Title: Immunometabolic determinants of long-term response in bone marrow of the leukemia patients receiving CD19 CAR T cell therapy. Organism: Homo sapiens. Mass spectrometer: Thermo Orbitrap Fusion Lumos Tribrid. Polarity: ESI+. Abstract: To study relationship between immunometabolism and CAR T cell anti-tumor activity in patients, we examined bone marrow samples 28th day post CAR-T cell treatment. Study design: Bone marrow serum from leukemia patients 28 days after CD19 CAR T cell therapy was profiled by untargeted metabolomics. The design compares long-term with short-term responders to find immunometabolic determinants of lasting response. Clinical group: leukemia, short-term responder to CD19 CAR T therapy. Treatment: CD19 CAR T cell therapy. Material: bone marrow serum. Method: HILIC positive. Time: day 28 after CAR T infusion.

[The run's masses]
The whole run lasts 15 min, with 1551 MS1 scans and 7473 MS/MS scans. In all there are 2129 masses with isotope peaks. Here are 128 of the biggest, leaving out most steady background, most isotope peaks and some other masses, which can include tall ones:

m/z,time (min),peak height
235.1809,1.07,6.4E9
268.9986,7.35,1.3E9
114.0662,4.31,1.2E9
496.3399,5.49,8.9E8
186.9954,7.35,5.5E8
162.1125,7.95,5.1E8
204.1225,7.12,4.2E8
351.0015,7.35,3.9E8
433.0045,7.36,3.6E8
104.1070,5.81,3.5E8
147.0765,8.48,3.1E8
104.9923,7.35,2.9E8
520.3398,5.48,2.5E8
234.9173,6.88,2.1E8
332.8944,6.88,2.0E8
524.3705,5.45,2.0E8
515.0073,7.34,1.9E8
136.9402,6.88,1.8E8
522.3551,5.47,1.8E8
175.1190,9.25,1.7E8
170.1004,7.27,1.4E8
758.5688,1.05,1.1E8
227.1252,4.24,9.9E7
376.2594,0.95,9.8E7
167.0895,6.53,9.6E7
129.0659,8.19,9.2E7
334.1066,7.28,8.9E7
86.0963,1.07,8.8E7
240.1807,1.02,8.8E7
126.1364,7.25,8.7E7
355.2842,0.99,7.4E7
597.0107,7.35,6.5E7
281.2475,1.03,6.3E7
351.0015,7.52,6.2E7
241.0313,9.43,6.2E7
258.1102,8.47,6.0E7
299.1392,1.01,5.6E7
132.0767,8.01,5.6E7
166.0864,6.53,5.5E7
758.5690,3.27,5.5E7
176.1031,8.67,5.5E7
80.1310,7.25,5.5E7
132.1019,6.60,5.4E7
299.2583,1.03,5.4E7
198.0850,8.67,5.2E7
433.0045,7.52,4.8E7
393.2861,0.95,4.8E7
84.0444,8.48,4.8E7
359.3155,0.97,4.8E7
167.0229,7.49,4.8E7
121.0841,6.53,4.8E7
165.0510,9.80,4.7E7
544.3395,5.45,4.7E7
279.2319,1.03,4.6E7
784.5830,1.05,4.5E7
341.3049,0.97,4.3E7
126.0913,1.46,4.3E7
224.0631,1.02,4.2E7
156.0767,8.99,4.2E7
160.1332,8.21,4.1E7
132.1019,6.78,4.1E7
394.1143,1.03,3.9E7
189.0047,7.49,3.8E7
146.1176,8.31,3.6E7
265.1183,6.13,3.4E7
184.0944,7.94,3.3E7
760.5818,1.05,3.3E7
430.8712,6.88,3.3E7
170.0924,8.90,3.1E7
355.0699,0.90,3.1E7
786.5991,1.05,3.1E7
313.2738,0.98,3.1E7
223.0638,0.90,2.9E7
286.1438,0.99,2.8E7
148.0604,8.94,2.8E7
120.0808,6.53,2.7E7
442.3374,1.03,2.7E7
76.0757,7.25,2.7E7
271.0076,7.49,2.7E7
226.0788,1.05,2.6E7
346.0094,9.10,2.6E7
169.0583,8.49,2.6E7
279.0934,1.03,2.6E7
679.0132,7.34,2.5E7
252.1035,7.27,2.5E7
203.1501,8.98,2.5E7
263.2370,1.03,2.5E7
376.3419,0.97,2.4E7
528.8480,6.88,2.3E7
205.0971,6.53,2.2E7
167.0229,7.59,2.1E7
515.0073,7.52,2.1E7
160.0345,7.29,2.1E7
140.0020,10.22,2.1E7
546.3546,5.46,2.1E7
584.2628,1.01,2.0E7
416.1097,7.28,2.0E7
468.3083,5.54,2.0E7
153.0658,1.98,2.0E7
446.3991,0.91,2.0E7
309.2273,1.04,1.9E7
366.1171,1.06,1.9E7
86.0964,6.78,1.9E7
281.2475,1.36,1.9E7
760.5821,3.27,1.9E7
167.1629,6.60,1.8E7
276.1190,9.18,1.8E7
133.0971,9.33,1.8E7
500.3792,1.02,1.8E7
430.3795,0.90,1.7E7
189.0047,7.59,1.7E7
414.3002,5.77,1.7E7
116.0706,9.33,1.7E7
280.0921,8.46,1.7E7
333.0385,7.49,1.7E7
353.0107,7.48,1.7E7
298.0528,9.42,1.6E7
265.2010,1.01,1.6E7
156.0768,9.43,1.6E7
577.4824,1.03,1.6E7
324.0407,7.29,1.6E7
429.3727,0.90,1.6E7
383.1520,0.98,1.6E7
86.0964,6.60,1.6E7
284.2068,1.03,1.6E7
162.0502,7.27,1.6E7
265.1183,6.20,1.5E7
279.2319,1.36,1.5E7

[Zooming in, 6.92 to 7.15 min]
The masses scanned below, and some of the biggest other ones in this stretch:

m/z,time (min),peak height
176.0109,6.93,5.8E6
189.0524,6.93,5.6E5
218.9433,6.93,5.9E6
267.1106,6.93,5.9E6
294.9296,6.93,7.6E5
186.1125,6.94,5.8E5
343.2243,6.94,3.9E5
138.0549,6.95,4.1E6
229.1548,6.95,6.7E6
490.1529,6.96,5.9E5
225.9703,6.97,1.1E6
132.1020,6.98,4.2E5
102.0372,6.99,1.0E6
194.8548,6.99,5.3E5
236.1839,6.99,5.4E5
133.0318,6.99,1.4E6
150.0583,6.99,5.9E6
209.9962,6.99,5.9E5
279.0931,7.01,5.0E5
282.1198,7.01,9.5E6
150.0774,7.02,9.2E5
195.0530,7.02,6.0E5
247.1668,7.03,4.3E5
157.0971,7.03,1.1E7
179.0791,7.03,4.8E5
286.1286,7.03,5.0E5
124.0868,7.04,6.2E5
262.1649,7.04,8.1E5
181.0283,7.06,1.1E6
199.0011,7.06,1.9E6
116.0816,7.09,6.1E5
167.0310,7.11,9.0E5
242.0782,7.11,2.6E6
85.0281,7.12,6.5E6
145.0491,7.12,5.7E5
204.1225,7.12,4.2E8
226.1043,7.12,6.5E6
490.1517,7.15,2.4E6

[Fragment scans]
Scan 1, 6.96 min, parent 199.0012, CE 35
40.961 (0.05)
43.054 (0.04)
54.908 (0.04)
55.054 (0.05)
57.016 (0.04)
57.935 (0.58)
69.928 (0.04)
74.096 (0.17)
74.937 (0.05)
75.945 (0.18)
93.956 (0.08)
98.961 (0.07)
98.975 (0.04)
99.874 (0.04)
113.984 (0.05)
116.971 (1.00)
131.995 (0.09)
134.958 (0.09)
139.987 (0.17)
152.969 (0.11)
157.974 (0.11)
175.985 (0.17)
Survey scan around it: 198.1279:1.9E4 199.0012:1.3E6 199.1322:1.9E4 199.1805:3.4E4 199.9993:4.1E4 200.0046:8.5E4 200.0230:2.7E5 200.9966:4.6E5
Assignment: Reads as inorganic or metal-containing ion. (p = 0.80)

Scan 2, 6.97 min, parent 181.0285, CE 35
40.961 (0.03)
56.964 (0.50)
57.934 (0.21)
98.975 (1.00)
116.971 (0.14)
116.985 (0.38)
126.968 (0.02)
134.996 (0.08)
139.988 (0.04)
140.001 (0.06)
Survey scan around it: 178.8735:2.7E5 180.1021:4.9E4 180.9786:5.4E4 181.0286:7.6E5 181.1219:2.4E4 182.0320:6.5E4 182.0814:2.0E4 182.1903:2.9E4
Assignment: Reads as inorganic or metal-containing ion. (p = 0.80)

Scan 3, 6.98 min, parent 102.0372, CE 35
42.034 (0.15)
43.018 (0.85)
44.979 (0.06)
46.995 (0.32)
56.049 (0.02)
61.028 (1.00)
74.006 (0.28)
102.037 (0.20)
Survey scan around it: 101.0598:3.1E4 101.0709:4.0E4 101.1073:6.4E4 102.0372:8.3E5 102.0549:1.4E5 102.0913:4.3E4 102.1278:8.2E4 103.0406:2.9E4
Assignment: Precursor loses C2H4 to 74.006. Low-mass fragments fit 42.034 C2H4N+.

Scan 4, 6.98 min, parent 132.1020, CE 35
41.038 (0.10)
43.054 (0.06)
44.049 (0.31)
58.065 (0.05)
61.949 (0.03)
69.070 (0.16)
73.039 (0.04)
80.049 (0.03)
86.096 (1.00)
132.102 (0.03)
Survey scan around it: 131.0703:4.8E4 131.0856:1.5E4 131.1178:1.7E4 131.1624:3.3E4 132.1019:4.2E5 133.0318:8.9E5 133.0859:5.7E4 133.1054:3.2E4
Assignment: Formula C6H13NO2, ion [M+H]+. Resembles Leucine (CC(C)CC(N)C(=O)O) but not peak for peak; possibly an isomer. Could also be Norleucine (CCCCC(N)C(=O)O). Class: Organic acids and derivatives / Carboxylic acids and derivatives.
Fragment ions: 41.038 C3H5+; 43.054 C3H7+; 44.049 C2H6N+; 69.070 C5H9+; 86.096 C5H12N+; 132.102 C6H14NO2+ (precursor)

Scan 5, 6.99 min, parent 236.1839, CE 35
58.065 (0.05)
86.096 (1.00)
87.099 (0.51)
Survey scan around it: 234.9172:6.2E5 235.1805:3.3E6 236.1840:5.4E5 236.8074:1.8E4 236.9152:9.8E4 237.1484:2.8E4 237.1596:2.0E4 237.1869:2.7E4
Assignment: C14H23N2O+; most likely C14H22N2O as [M+H]+. No structure assigned. What was isolated is the M+1 isotope of that ion. (p = 0.92)

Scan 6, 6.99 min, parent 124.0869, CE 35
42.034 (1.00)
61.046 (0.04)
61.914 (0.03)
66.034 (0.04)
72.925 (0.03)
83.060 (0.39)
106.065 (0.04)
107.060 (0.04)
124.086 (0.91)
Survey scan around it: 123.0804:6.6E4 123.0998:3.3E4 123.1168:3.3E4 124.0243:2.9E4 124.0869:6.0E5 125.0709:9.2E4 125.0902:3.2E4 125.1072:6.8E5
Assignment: Ion formula C6H10N3+; adduct and structure open. (p = 0.98).
Fragment ions: 42.034 C2H4N+; 66.034 C4H4N+; 83.060 C4H7N2+; 107.060 C6H7N2+; 124.086 C6H10N3+ (precursor)

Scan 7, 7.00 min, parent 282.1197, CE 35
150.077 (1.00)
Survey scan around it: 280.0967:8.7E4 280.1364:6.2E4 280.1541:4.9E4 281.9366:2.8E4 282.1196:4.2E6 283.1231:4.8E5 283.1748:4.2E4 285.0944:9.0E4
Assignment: Ion formula C11H16N5O4+; adduct and structure open. (p = 0.96). Class: Purine nucleosides. This scan alone may not settle the call.
Fragment ions: 150.077 C6H8N5+

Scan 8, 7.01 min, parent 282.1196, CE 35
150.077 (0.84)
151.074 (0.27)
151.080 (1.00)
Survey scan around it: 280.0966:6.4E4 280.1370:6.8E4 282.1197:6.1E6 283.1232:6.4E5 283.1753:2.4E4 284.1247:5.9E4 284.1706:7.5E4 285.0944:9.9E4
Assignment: Ion formula C11H16N5O4+; adduct and structure open. (p = 0.98). Class: Purine nucleosides.
Fragment ions: 150.077 C6H8N5+

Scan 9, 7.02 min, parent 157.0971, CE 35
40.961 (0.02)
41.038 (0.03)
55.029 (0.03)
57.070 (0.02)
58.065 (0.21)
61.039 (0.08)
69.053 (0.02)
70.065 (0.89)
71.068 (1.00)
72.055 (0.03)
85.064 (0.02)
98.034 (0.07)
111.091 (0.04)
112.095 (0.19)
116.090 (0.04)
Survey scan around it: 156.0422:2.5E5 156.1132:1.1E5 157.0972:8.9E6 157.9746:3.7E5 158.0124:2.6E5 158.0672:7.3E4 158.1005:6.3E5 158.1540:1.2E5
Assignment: Ion formula C7H13N2O2+; adduct and structure open. Some main peaks are unassigned, so the spectrum may be mixed.

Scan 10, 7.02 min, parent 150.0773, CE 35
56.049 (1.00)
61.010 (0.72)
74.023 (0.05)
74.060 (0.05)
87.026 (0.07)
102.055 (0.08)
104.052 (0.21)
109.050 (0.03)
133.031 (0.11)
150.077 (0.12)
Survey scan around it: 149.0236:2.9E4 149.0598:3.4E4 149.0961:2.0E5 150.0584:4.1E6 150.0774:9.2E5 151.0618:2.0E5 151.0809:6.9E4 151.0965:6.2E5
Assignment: Appears at about the same time as scan 7, whose fragments include this mass, so it may be a piece formed before the scan. From this scan alone: Ion formula C6H8N5+; adduct and structure open. Possibly formed in the source. The spectrum may be mixed.

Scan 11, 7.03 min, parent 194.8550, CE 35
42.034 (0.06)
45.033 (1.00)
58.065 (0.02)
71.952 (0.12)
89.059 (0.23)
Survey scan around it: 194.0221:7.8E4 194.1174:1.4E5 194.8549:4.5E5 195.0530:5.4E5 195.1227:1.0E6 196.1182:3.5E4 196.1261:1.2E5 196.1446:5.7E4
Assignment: No annotation. The spectrum may be mixed.

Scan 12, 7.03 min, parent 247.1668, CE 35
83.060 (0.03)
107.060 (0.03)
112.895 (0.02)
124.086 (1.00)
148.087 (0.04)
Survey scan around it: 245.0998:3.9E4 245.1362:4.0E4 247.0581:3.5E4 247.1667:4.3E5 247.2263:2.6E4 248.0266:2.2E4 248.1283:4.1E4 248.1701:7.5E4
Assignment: Best ion formula, uncertain: C12H19N6+. (p = 0.74).
Fragment ions: 124.086 C6H10N3+

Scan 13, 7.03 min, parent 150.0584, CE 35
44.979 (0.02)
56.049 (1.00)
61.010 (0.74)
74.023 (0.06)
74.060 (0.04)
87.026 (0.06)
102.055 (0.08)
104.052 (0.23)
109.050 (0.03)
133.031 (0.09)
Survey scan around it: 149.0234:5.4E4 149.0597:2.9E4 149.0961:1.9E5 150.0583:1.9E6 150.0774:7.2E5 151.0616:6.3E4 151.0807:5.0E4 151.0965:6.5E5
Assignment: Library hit: Methionine; C5H11NO2S; [M+H]+; CSCCC(N)C(=O)O. (Carboxylic acids and derivatives).
Fragment ions: 56.049 C3H6N+; 61.010 C2H5S+; 74.023 C2H4NO2+; 74.060 C3H8NO+; 87.026 C4H7S+; 102.055 C4H8NO2+; 104.052 C4H10NS+; 133.031 C5H9O2S+

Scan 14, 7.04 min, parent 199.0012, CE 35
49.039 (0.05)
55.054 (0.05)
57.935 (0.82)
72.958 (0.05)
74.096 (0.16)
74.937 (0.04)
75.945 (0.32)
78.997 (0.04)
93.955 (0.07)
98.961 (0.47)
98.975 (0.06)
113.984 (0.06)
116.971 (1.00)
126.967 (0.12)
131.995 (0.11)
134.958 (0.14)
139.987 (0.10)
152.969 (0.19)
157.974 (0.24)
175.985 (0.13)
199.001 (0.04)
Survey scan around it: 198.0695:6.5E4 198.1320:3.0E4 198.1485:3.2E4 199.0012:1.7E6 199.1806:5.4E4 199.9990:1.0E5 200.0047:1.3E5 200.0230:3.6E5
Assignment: Reads as inorganic or metal-containing ion. (p = 0.80)

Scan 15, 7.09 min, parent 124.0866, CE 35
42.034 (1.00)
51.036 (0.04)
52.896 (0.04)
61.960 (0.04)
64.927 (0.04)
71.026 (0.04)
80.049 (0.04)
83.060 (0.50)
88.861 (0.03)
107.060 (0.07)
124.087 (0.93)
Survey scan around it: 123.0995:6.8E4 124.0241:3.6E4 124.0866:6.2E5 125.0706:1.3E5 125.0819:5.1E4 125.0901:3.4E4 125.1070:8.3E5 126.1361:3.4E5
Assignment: Ion formula C6H10N3+; adduct and structure open. (p = 1.00).
Fragment ions: 42.034 C2H4N+; 83.060 C4H7N2+; 107.060 C6H7N2+; 124.087 C6H10N3+ (precursor)

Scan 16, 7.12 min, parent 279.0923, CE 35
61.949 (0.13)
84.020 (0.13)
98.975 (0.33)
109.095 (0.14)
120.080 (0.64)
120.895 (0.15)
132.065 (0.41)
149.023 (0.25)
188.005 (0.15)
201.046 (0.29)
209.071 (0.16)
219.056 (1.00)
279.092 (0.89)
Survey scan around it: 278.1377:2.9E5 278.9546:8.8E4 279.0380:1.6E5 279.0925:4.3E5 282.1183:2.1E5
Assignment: Low-mass fragments fit 120.080 C8H10N+.

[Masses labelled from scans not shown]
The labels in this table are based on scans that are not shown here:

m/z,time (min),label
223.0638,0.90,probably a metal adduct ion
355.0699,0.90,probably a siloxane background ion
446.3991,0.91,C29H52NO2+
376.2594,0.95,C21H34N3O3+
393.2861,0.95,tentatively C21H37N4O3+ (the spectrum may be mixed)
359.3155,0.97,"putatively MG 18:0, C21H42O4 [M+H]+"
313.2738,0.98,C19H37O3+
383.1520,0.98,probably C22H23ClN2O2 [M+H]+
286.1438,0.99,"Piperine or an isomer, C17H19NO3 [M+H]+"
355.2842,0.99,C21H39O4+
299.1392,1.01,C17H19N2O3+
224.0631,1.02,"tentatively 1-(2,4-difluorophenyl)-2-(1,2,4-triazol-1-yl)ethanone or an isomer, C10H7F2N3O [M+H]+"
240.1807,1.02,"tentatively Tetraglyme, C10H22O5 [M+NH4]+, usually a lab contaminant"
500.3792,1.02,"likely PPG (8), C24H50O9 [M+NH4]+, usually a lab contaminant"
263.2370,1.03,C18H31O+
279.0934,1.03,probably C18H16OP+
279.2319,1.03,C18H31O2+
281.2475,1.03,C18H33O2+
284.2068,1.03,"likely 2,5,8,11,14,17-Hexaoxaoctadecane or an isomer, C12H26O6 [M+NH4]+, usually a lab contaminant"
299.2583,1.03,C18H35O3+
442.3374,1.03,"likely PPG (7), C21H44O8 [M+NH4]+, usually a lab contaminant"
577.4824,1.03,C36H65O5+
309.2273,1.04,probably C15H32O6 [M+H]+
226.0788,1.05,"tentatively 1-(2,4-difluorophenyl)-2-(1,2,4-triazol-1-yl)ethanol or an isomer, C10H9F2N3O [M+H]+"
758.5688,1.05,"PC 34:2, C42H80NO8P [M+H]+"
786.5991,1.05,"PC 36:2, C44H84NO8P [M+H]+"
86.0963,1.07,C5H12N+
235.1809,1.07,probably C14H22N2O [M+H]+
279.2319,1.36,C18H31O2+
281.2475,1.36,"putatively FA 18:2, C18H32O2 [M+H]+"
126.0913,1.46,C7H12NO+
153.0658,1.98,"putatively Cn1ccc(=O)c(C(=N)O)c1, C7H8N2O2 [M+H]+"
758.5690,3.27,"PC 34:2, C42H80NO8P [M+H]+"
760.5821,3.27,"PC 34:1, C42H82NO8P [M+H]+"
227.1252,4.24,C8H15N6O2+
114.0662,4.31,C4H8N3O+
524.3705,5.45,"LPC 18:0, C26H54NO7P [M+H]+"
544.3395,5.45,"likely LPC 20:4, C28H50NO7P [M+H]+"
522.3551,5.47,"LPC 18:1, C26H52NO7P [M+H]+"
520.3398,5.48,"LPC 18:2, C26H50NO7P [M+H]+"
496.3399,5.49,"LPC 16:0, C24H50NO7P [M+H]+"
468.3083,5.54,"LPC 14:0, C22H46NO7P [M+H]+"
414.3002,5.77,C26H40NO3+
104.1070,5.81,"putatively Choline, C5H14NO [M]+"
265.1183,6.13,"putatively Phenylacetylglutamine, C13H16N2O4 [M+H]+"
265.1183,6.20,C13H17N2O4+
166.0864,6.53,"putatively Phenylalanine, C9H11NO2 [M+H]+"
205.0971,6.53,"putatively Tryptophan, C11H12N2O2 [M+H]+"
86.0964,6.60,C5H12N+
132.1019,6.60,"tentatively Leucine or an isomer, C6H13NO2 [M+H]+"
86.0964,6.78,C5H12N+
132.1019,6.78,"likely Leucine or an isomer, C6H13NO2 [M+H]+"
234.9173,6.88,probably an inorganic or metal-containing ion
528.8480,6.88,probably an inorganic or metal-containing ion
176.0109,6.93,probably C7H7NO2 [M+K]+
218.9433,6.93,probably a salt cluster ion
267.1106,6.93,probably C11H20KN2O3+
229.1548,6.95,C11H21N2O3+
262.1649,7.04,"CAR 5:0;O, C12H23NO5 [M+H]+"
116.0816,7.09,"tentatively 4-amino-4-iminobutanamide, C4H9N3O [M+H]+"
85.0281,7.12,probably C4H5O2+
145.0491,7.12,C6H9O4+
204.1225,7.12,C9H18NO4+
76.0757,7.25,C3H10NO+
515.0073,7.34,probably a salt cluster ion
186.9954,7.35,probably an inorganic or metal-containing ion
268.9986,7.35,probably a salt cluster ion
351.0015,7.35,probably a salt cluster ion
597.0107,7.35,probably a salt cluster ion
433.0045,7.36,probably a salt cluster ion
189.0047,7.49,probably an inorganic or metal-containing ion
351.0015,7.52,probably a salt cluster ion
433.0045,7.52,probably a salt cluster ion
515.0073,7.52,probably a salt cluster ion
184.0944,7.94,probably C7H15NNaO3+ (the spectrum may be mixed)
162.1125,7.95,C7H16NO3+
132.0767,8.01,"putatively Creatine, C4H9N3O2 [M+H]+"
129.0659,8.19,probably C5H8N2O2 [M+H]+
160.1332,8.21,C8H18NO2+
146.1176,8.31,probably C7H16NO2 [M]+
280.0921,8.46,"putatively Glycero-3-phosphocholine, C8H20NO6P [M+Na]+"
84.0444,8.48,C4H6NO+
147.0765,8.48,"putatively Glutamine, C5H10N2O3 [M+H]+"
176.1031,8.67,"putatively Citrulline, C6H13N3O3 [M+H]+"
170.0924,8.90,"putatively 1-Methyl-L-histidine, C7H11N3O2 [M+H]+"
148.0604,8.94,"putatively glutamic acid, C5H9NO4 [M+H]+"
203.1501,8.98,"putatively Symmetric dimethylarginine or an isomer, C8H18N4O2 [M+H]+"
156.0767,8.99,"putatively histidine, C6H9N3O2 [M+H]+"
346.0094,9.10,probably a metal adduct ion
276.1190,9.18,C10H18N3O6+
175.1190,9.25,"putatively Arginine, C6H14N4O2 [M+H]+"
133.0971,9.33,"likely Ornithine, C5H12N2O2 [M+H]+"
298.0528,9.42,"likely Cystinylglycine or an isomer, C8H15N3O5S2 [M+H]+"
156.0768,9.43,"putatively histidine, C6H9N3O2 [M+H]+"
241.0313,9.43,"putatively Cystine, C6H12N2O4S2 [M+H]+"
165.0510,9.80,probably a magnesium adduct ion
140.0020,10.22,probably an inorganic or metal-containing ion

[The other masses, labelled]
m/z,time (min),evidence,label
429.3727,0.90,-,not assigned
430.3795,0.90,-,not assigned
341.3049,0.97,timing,probably [M+H-H2O]+ of the molecule that gives 359.3155 (putatively MG 18:0)
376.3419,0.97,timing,probably [M+NH4]+ of the molecule that gives 359.3155 (putatively MG 18:0)
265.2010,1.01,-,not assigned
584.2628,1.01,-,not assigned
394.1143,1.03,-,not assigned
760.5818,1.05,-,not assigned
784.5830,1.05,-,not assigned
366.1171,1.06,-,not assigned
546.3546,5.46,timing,probably [M+Na]+ of the molecule that gives 524.3705 (LPC 18:0)
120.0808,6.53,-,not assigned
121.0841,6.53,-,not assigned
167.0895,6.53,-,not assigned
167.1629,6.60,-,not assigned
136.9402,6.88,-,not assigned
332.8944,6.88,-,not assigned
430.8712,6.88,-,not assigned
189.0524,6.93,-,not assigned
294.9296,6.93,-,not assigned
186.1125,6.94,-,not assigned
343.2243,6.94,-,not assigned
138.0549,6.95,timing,probably [M+H]+ of the molecule that gives 176.0109 (C7H7NO2)
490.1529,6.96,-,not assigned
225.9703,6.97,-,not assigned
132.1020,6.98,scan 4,"tentatively Leucine or an isomer, C6H13NO2 [M+H]+"
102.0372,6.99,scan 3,not assigned
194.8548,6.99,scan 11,not assigned
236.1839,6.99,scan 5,perhaps an isotope peak of C14H23N2O+
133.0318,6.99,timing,probably [M+H-NH3]+ of the molecule that gives 150.0583 (putatively Methionine)
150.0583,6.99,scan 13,"putatively Methionine, C5H11NO2S [M+H]+"
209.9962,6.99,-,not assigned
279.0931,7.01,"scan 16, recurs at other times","not assigned (perhaps background, or a peak's tail)"
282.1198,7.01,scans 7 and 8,probably C11H16N5O4+
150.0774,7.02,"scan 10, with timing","C6H8N5+, probably an in-source fragment of the molecule that gives 282.1198 (C11H16N5O4+)"
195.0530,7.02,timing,probably [M+K]+ of the molecule that gives 157.0971 (C7H12N2O2)
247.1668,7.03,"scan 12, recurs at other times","tentatively C12H19N6+ (perhaps background, or a peak's tail)"
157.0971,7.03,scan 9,"probably C7H13N2O2+ (the spectrum may be mixed), which with 179.0791 and 195.0530 fits [M+H]+ of C7H12N2O2"
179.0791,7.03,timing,probably [M+Na]+ of the molecule that gives 157.0971 (C7H12N2O2)
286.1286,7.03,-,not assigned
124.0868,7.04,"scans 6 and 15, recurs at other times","C6H10N3+ (perhaps background, or a peak's tail)"
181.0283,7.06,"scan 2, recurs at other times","probably an inorganic or metal-containing ion (perhaps background, or a peak's tail)"
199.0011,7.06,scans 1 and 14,probably an inorganic or metal-containing ion
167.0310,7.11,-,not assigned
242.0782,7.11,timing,probably [M+K]+ of the molecule that gives 204.1225 (C9H17NO4)
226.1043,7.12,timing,probably [M+Na]+ of the molecule that gives 204.1225 (C9H17NO4)
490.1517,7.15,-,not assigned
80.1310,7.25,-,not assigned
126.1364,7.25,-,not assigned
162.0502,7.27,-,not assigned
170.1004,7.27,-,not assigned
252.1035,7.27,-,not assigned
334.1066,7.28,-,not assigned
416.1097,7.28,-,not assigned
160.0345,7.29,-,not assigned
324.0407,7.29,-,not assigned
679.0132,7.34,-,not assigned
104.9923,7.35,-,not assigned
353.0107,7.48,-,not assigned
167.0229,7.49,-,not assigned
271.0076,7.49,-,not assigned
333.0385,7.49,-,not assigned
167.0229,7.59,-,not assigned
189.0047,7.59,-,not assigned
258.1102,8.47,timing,probably [M+H]+ of the molecule that gives 280.0921 (putatively Glycero-3-phosphocholine)
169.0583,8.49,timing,probably [M+Na]+ of the molecule that gives 147.0765 (putatively Glutamine)
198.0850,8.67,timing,probably [M+Na]+ of the molecule that gives 176.1031 (putatively Citrulline)
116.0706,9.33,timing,probably [M+H-NH3]+ of the molecule that gives 133.0971 (likely Ornithine)

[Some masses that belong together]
- At 0.97 min, 3 masses probably come from one molecule, putatively MG 18:0 (C21H42O4): 359.3155 [M+H]+, 376.3419 [M+NH4]+ and 341.3049 [M+H-H2O]+.
- At 5.45 min, 2 masses probably come from one molecule, LPC 18:0 (C26H54NO7P): 524.3705 [M+H]+ and 546.3546 [M+Na]+.
- At 6.93 min, 2 masses probably come from one molecule, C7H7NO2: 176.0109 [M+K]+ and 138.0549 [M+H]+.
- At 6.99 min, 2 masses probably come from one molecule, putatively Methionine (C5H11NO2S): 150.0583 [M+H]+ and 133.0318 [M+H-NH3]+.
- At 7.03 min, 3 masses probably come from one molecule, C7H12N2O2: 157.0971 [M+H]+, 179.0791 [M+Na]+ and 195.0530 [M+K]+.
- At 7.12 min, 3 masses probably come from one molecule, C9H17NO4: 204.1225 [M+H]+, 226.1043 [M+Na]+ and 242.0782 [M+K]+.
- At 8.46 min, 2 masses probably come from one molecule, putatively Glycero-3-phosphocholine (C8H20NO6P): 280.0921 [M+Na]+ and 258.1102 [M+H]+.
- At 8.48 min, 2 masses probably come from one molecule, putatively Glutamine (C5H10N2O3): 147.0765 [M+H]+ and 169.0583 [M+Na]+.
- At 8.67 min, 2 masses probably come from one molecule, putatively Citrulline (C6H13N3O3): 176.1031 [M+H]+ and 198.0850 [M+Na]+.
- At 9.33 min, 2 masses probably come from one molecule, likely Ornithine (C5H12N2O2): 133.0971 [M+H]+ and 116.0706 [M+H-NH3]+.